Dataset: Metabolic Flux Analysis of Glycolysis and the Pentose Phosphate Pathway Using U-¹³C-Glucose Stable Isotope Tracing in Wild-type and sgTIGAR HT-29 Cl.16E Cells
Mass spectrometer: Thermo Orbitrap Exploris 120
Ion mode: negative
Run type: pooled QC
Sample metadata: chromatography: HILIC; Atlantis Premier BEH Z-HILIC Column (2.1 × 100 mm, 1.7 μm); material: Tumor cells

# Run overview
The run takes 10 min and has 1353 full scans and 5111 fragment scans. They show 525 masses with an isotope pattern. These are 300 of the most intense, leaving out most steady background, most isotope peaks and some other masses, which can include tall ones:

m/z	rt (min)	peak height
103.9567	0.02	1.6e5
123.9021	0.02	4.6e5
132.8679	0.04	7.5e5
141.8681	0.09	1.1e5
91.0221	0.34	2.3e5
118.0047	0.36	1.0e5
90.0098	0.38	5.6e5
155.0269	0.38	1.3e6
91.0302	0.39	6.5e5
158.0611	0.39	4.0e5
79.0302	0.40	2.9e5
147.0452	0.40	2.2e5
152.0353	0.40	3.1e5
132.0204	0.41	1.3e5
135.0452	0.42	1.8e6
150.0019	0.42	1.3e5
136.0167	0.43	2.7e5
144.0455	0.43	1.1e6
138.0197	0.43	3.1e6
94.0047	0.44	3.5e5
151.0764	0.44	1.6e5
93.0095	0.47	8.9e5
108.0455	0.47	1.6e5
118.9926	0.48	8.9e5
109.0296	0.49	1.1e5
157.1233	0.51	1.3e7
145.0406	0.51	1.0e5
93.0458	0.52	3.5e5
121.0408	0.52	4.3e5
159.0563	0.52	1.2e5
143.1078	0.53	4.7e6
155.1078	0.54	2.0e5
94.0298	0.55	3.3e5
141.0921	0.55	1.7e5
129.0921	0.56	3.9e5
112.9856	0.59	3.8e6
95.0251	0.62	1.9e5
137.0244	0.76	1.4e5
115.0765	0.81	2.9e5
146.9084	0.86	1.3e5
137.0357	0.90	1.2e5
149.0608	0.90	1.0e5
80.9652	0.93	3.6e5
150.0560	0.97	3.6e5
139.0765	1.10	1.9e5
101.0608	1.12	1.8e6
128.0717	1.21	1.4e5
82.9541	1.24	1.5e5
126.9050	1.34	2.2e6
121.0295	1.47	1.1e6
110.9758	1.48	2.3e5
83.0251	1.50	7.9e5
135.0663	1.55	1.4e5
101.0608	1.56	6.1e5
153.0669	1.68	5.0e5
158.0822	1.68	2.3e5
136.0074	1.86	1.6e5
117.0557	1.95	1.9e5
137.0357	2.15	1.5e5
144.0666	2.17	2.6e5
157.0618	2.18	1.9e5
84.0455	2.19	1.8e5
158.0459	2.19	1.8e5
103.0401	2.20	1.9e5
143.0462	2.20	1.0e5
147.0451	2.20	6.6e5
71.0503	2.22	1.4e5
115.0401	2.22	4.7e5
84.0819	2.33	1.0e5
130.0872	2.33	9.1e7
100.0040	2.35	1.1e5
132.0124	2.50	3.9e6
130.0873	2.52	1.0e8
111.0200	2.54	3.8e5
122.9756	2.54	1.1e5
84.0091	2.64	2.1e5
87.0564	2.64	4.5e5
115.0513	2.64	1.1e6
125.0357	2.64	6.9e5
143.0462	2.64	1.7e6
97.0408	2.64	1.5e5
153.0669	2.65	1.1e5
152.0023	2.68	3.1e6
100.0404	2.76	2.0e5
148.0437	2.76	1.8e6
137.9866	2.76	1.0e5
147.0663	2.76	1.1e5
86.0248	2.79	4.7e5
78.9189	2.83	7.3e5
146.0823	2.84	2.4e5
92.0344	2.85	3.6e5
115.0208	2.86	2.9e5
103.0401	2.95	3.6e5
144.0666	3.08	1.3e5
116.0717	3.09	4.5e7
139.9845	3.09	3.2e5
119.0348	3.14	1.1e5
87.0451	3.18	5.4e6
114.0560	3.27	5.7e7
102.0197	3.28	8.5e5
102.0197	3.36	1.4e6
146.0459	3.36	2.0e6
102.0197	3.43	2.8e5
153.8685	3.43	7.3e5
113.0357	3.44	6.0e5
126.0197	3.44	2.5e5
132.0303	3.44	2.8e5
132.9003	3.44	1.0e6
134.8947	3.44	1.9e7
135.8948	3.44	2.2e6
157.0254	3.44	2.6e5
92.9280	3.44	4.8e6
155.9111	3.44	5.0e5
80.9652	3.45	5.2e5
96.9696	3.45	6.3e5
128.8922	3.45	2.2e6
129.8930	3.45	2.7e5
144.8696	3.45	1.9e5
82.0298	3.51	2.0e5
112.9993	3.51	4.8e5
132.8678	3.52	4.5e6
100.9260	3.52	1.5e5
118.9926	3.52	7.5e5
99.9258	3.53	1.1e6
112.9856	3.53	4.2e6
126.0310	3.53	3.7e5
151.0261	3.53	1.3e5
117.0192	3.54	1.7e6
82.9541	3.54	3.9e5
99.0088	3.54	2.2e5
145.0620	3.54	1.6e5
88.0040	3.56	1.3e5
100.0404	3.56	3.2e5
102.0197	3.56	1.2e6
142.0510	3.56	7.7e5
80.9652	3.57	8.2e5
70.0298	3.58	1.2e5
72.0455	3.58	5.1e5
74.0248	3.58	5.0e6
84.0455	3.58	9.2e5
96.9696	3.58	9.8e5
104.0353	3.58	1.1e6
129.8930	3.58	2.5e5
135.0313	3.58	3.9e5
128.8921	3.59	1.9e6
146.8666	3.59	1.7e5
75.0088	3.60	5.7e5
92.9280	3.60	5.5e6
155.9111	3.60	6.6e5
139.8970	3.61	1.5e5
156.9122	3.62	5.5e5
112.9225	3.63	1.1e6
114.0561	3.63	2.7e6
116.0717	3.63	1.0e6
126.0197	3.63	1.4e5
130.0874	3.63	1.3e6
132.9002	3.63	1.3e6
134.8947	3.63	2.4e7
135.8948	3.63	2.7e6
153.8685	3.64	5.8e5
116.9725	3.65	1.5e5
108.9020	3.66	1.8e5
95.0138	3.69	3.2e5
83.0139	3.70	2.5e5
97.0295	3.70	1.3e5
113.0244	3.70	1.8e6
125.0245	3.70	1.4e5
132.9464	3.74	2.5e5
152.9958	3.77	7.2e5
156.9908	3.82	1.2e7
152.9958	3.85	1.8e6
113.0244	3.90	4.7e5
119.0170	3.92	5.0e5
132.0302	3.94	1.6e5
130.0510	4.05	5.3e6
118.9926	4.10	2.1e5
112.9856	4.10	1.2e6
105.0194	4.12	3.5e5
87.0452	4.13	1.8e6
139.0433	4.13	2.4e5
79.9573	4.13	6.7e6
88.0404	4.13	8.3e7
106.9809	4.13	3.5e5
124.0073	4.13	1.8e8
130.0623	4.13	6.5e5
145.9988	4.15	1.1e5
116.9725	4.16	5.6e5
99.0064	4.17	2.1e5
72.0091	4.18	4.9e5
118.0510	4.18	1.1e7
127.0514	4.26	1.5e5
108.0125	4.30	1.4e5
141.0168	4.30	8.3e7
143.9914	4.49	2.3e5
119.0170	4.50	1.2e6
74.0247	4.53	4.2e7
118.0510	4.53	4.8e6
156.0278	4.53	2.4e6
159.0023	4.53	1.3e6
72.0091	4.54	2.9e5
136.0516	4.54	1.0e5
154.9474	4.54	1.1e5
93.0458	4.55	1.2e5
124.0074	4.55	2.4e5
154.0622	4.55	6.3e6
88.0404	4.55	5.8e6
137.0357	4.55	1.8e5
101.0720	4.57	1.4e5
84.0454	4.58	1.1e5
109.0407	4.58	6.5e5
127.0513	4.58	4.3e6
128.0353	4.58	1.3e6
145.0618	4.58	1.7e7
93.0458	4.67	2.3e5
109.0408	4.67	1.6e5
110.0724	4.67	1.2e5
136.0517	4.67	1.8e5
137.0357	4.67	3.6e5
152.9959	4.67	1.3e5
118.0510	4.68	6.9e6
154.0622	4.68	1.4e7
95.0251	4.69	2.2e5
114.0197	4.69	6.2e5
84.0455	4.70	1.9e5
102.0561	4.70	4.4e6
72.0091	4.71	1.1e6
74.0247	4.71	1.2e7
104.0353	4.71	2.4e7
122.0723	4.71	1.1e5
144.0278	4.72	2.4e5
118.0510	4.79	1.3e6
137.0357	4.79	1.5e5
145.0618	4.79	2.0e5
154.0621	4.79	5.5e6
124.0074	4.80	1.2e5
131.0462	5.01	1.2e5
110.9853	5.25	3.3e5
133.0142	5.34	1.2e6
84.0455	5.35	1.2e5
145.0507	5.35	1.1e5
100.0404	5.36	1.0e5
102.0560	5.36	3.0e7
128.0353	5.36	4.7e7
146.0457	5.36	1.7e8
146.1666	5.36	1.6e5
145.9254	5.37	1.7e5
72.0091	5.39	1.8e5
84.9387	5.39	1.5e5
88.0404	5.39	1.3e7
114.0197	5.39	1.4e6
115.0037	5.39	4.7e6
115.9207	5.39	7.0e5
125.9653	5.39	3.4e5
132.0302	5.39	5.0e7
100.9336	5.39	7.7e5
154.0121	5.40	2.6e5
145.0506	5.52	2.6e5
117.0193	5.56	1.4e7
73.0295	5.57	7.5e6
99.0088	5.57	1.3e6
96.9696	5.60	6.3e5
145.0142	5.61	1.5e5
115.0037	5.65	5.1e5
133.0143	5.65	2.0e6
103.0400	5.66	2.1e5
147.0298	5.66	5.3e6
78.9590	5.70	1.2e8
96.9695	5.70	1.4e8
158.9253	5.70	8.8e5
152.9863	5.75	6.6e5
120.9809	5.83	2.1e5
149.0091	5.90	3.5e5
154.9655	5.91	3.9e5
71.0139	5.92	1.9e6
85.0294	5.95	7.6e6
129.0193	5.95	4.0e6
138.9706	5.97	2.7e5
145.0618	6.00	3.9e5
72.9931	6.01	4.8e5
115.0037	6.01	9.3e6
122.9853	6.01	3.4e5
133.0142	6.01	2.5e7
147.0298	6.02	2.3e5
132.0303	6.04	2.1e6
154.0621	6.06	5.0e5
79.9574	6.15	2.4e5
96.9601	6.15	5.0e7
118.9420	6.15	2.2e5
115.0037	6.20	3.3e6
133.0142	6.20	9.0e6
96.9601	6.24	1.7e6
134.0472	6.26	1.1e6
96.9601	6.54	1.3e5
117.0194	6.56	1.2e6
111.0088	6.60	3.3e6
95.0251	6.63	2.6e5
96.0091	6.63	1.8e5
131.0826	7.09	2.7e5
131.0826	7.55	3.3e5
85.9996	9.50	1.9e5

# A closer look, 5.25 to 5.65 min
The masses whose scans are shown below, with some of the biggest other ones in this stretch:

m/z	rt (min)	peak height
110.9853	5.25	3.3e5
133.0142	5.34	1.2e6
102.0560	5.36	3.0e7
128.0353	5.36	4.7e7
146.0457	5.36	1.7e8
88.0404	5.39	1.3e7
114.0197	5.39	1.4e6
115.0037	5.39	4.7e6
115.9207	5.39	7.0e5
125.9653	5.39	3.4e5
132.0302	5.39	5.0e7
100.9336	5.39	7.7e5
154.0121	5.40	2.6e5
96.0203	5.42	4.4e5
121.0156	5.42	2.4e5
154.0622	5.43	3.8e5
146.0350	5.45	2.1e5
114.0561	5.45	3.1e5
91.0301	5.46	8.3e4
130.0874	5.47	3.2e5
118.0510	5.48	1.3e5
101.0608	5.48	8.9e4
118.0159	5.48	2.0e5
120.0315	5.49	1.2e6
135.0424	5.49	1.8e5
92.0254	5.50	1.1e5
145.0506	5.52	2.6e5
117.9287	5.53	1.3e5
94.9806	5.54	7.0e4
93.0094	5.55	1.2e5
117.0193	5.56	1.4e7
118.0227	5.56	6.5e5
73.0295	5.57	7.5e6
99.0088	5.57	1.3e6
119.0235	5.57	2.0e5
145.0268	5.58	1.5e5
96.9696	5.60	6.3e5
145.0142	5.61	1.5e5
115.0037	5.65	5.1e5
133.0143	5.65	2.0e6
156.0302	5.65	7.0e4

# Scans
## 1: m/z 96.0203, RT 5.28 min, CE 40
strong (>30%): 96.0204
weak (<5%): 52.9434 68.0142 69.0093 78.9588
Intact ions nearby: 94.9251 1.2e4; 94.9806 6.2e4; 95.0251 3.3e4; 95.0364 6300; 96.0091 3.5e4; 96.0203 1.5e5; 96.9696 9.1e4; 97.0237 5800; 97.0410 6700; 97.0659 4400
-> Ion C3H2N3O-, likely [M-H]- of C3H3N3O; structure open.

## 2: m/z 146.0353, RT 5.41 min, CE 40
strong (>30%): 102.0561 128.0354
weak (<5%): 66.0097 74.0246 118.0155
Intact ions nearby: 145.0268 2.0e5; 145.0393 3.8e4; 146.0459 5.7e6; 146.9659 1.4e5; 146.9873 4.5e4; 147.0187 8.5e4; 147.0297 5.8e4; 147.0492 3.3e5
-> No formula scored well. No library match. The spectrum may be mixed.

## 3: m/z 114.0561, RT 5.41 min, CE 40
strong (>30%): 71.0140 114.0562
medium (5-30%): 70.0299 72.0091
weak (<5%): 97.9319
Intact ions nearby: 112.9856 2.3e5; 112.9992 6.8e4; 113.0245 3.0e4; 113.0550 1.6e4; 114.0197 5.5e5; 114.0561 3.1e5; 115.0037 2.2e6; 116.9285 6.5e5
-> Ion formula C5H8NO2-; adduct and structure open. Confidence 1.00. Class: Carboxylic acids and derivatives.
Peak assignments:
- 114.0562: precursor
- 72.0091: C2H2NO2- (C3H6 lost)
- 71.0140: C3H3O2- (C2H5N lost)
- 70.0299: C3H4NO- (C2H4O lost)

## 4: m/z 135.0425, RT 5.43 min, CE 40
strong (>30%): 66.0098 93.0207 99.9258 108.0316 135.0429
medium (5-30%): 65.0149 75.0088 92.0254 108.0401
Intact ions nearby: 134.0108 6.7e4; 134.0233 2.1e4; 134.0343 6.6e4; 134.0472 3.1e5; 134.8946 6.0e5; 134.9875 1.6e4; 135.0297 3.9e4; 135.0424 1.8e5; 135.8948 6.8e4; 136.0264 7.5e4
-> Ion C4H3N6-, likely [M-H]- of C4H4N6; structure open. Confidence 0.98.

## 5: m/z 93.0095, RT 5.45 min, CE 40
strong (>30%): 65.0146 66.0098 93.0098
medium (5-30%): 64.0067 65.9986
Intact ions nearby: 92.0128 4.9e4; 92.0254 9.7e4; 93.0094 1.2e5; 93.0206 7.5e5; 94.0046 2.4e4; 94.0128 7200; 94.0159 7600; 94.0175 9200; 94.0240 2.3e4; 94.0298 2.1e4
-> Ion C4HN2O-, likely [M-H]- of C4H2N2O; structure open. Confidence 0.97.
Peak assignments:
- 93.0098: precursor
- 65.9986: C3NO- (HCN lost)
- 65.0146: C3HN2- (CO lost)
Structure candidates for C4H2N2O [M-H]-, most likely first:
- 2-(hydroxymethylidene)propanedinitrile, N#CC(C#N)=CO: 0.29
- not listed: 0.71

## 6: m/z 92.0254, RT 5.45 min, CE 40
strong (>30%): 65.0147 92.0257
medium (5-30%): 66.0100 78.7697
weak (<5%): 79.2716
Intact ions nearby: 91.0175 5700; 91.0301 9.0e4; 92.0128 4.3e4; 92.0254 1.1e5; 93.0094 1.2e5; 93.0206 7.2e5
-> Ion C4H2N3-, likely [M-H]- of C4H3N3; structure open. Confidence 0.99.
Peak assignments:
- 92.0257: precursor
- 65.0147: C3HN2- (HCN lost)

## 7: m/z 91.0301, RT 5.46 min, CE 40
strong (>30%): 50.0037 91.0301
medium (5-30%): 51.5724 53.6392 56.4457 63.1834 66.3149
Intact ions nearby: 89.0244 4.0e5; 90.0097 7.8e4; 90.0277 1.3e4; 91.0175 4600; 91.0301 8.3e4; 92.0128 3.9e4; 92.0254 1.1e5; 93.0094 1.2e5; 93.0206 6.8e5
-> Ion C5H3N2-, likely [M-H]- of C5H4N2; structure open. This scan alone may not settle the call. Confidence 0.85.
Peak assignments:
- 91.0301: precursor
- 50.0037: C3N- (C2H3N lost)
Structure candidates for C5H4N2 [M-H]-, most likely first:
- Pyrrole-2-carbonitrile, N#Cc1ccc[nH]1: 0.25
- 1H-pyrrole-3-carbonitrile, N#Cc1cc[nH]c1: 0.03
- not listed: 0.72

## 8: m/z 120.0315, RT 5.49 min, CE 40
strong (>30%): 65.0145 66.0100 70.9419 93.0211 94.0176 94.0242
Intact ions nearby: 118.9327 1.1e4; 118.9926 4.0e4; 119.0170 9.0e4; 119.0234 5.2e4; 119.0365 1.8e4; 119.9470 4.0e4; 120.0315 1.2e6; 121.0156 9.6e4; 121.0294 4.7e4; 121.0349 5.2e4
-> Ion formula C4H2N5-; adduct and structure open. Much of the strong signal is not assigned to this ion.

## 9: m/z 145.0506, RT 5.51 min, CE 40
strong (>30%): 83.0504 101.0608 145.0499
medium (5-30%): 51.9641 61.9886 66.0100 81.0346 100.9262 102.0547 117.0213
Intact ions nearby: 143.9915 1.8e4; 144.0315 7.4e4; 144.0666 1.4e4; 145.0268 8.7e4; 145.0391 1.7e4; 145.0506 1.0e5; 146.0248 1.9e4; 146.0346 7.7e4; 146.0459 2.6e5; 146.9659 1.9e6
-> Ion formula C6H9O4-; adduct and structure open. Confidence 1.00.
Peak assignments:
- 145.0499: precursor
- 101.0608: C5H9O2- (CO2 lost)
- 83.0504: C5H7O- (CH2O3 lost)
- 81.0346: C5H5O- (CH2O2 + H2O lost)

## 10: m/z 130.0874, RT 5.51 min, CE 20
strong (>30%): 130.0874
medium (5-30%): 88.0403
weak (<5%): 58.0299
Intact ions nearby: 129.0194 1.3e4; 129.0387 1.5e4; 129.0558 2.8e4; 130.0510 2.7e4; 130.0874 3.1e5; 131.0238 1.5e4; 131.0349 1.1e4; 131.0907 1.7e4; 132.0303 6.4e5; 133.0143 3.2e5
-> Ion C6H12NO2-, likely [M-H]- of C6H13NO2; structure open. Confidence 0.96.
Peak assignments:
- 130.0874: precursor
- 88.0403: C3H6NO2- (C3H6 lost)
- 58.0299: C2H4NO- (C4H8O lost)

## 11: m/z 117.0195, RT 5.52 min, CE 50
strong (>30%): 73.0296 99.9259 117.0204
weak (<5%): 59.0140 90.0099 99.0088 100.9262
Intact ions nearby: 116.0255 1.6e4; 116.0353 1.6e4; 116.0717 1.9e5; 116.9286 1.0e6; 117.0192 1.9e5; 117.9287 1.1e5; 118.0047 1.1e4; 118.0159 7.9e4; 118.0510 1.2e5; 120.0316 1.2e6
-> Ion formula C4H5O4-; adduct and structure open. The spectrum may be mixed.

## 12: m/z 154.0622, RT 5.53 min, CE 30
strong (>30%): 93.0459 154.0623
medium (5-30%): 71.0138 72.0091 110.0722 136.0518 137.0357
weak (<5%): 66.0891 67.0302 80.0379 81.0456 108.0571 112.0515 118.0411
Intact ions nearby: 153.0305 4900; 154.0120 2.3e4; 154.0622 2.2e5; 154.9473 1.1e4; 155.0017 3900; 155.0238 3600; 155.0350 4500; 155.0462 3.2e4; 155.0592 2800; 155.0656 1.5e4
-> [M-H]- of histidine (C6H9N3O2); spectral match. NC(Cc1c[nH]cn1)C(=O)O. Class: Organic acids and derivatives > Carboxylic acids and derivatives.
Peak assignments:
- 154.0623: precursor
- 137.0357: C6H5N2O2- (NH3 lost)
- 136.0518: C6H6N3O- (H2O lost)
- 118.0411: C6H4N3- (2 H2O lost)
- 110.0722: C5H8N3- (CO2 lost)
- 108.0571: C5H6N3- (CH2O2 lost)
- 93.0459: C5H5N2- (CH3NO2 lost)
- 81.0456: C4H5N2- from *Cc1c[nH]cn1
- 72.0091: C2H2NO2- (C4H6N2 lost)
- 67.0302: C3H3N2- (C3H5NO2 lost)

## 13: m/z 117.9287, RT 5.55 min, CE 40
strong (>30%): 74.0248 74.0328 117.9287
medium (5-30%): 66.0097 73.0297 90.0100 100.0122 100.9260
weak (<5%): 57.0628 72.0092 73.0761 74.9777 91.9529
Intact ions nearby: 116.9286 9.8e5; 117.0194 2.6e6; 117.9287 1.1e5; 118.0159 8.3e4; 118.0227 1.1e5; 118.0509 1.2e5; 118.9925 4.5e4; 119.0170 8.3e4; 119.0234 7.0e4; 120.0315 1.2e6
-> No formula scored well. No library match. The spectrum may be mixed.

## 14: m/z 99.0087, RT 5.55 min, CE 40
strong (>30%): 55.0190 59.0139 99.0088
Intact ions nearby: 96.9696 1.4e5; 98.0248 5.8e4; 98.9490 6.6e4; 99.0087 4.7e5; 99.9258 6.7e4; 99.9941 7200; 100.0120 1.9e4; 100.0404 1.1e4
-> Ion C4H3O3-, likely [M-H]- of C4H4O3; structure open. Confidence 0.94.
Peak assignments:
- 99.0088: precursor
- 55.0190: C3H3O- (CO2 lost)
Structure candidates for C4H4O3 [M-H]-, most likely first:
- Succinic anhydride, O=C1CCC(=O)O1: 0.34
- 2-hydroxybuta-2,3-dienoic acid, C=C=C(O)C(=O)O: 0.06
- 4-oxobut-3-enoic acid, O=C=CCC(=O)O: 0.04
- 3-methyloxirene-2-carboxylic acid, CC1=C(C(=O)O)O1: 0.04
- not listed: 0.52

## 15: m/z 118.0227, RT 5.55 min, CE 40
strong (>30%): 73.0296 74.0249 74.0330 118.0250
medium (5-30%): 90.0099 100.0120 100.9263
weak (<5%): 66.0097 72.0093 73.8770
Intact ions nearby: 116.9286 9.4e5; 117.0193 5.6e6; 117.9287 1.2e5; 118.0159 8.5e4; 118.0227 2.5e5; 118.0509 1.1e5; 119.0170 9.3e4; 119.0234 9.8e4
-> Ion formula C4H5O4-; adduct and structure open. The selected precursor is its M+1 isotope peak. The spectrum may be mixed.

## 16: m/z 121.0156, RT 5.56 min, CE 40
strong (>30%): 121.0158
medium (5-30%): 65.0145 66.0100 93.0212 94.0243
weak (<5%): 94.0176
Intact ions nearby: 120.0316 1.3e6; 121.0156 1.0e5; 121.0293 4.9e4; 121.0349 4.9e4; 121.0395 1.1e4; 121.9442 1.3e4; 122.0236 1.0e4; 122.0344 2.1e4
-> Tentative composition C4HN4O-. Confidence 0.73. The spectrum may be mixed.
Peak assignments:
- 121.0158: precursor
- 65.0145: C3HN2- (CN2O lost)

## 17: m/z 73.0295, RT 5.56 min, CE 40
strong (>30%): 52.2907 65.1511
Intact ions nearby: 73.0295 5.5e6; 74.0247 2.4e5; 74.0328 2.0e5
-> Tentative composition C3H5O2-. May be an in-source fragment. Much of the strong signal is not assigned to this ion.

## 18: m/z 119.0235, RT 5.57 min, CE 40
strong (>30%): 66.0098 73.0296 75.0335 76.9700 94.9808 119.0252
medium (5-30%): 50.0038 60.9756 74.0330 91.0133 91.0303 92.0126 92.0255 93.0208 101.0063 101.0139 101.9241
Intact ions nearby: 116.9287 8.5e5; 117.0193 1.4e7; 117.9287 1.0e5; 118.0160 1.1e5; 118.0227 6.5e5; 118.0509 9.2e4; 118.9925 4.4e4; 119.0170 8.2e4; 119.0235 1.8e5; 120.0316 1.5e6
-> Losses from the precursor: CO2 to 75.0335. Low-mass fragments fit 91.0303 C5H3N2-, 73.0296 C3H5O2-. No formula scored well. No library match. The spectrum may be mixed.

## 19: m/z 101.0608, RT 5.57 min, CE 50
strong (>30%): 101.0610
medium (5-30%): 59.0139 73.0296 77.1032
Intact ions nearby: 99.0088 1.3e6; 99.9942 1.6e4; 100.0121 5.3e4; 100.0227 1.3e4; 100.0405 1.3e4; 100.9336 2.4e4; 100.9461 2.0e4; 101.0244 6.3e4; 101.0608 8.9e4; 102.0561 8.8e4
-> Ion C5H9O2-, likely [M-H]- of C5H10O2; structure open. Confidence 0.80. The spectrum may be mixed.
Peak assignments:
- 101.0610: precursor
- 73.0296: C3H5O2- (C2H4 lost)
- 59.0139: C2H3O2- (C3H6 lost)
Structure candidates for C5H10O2 [M-H]-, most likely first:
- 2-methylcyclobutane-1,1-diol, CC1CCC1(O)O: 0.28
- Ethyl propionate, CCOC(=O)CC: 0.05
- not listed: 0.67

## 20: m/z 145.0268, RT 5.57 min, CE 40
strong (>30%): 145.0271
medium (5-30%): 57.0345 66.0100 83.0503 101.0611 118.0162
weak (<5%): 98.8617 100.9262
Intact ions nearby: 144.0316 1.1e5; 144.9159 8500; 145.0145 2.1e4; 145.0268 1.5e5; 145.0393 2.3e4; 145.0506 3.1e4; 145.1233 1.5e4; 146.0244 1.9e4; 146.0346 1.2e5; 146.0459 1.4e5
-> Tentative composition C5HN6-. This scan alone may not settle the call.

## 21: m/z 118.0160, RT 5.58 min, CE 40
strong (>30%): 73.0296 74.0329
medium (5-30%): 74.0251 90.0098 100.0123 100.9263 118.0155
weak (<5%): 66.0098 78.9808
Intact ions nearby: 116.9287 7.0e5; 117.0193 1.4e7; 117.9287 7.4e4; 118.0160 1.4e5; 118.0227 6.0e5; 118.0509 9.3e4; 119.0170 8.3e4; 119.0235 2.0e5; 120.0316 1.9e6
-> Low-mass fragments fit 74.0251 C2H4NO2-. Commonly read as 74.0251 (glycinate), though other structures fit. No formula scored well. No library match. The spectrum may be mixed.

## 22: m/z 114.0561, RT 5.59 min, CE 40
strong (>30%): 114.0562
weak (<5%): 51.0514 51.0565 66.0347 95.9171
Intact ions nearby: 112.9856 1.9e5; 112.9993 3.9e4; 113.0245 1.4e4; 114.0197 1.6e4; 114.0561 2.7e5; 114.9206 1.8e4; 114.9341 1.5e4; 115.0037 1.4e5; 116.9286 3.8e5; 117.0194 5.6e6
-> Ion formula C5H8NO2-; adduct and structure open.

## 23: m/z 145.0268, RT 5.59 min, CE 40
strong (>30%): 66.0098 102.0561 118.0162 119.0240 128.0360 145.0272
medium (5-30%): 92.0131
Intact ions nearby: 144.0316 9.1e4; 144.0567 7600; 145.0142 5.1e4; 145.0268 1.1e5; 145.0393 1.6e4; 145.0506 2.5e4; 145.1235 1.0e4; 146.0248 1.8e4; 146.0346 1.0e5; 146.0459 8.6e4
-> Tentative composition C5HN6-. This scan alone may not settle the call. The spectrum may be mixed.

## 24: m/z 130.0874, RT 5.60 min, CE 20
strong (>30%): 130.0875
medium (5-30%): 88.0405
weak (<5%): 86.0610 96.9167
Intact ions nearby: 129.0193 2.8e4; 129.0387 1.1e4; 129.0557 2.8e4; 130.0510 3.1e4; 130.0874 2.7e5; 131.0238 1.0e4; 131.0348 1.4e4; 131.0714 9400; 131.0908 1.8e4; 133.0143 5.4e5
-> Ion C6H12NO2-, likely [M-H]- of C6H13NO2; structure open. Confidence 0.92.
Peak assignments:
- 130.0875: precursor
- 88.0405: C3H6NO2- (C3H6 lost)
- 86.0610: C4H8NO- (C2H4O lost)

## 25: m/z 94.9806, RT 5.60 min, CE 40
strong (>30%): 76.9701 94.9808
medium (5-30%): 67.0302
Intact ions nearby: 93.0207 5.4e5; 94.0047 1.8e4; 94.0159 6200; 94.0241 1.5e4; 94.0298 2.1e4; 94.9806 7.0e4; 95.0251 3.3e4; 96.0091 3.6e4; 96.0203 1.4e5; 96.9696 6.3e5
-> Reads as inorganic or metal-containing ion. Confidence 0.80.

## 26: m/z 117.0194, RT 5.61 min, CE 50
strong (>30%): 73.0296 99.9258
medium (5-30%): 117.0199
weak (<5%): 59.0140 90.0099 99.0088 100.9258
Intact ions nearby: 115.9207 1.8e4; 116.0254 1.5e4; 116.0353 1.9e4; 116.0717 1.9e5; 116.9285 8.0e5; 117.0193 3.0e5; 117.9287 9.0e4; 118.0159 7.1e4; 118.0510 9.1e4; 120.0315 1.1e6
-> Ion formula C4H5O4-; adduct and structure open. The spectrum may be mixed.

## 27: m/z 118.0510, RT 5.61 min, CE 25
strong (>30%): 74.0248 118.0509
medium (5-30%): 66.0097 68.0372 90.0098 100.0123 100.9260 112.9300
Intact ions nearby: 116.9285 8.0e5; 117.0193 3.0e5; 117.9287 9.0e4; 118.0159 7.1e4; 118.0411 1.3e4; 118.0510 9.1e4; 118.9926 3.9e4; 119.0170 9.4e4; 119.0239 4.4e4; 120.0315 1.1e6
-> Tentatively threonine, CC(O)C(N)C(=O)O (C4H9NO3, [M-H]-). Confidence 0.65. Class: Carboxylic acids and derivatives. The spectrum may be mixed.
Peak assignments:
- 118.0509: precursor
- 74.0248: C2H4NO2- (C2H4O lost)
Structure candidates for C4H9NO3 [M-H]-, most likely first:
- threonine, CC(O)C(N)C(=O)O: 0.65
- 1-amino-1,3-dihydroxybutan-2-one, CC(O)C(=O)C(N)O: 0.05
- not listed: 0.30

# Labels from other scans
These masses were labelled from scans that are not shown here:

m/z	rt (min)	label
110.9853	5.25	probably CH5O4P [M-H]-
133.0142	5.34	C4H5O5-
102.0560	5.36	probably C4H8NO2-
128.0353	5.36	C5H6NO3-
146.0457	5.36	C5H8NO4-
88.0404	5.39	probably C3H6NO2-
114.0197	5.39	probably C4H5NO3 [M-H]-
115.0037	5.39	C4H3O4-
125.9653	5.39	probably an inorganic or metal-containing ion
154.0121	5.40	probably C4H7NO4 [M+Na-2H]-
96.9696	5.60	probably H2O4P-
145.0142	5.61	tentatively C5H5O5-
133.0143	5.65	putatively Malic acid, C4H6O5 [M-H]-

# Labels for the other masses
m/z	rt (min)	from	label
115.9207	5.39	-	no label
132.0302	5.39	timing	probably [M-H]- of the molecule that gives 154.0121 (C4H7NO4)
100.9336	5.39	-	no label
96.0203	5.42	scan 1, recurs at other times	probably C3H3N3O [M-H]- (perhaps background, or a peak's tail)
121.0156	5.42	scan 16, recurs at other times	tentatively C4HN4O- (the spectrum may be mixed) (perhaps background, or a peak's tail)
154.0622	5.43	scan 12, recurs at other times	putatively histidine, C6H9N3O2 [M-H]- (perhaps background, or a peak's tail)
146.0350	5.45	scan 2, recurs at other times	no label (perhaps background, or a peak's tail)
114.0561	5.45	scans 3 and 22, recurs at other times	C5H8NO2- (perhaps background, or a peak's tail)
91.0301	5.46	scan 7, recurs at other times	probably C5H4N2 [M-H]- (perhaps background, or a peak's tail)
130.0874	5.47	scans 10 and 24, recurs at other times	probably C6H13NO2 [M-H]- (perhaps background, or a peak's tail)
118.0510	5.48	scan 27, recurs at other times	tentatively threonine, C4H9NO3 [M-H]- (the spectrum may be mixed) (perhaps background, or a peak's tail)
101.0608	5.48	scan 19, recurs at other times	probably C5H10O2 [M-H]- (the spectrum may be mixed) (perhaps background, or a peak's tail)
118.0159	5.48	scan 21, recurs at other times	no label (perhaps background, or a peak's tail)
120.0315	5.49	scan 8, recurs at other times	probably C4H2N5- (the spectrum may be mixed) (perhaps background, or a peak's tail)
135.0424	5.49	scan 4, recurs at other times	probably C4H4N6 [M-H]- (perhaps background, or a peak's tail)
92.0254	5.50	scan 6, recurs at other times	probably C4H3N3 [M-H]- (perhaps background, or a peak's tail)
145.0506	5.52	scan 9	C6H9O4-
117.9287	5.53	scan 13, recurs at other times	no label (perhaps background, or a peak's tail)
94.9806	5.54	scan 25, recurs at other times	probably an inorganic or metal-containing ion (perhaps background, or a peak's tail)
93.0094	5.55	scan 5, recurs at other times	probably C4H2N2O [M-H]- (perhaps background, or a peak's tail)
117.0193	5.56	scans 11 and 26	probably C4H5O4- (the spectrum may be mixed)
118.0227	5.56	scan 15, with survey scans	probably an isotope peak of 117.0193
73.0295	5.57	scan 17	tentatively C3H5O2- (the spectrum may be mixed)
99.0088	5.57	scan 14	probably C4H4O3 [M-H]-
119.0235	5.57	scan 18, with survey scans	probably an isotope peak of 117.0193
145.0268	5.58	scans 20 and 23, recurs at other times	tentatively C5HN6- (perhaps background, or a peak's tail)
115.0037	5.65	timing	probably [M-H-H2O]- of the molecule that gives 133.0143 (putatively Malic acid)
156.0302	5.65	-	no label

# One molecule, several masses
- At 5.40 min, 2 masses probably come from one molecule, C4H7NO4: 154.0121 [M+Na-2H]- and 132.0302 [M-H]-.
- At 5.65 min, 2 masses probably come from one molecule, putatively Malic acid (C4H6O5): 133.0143 [M-H]- and 115.0037 [M-H-H2O]-.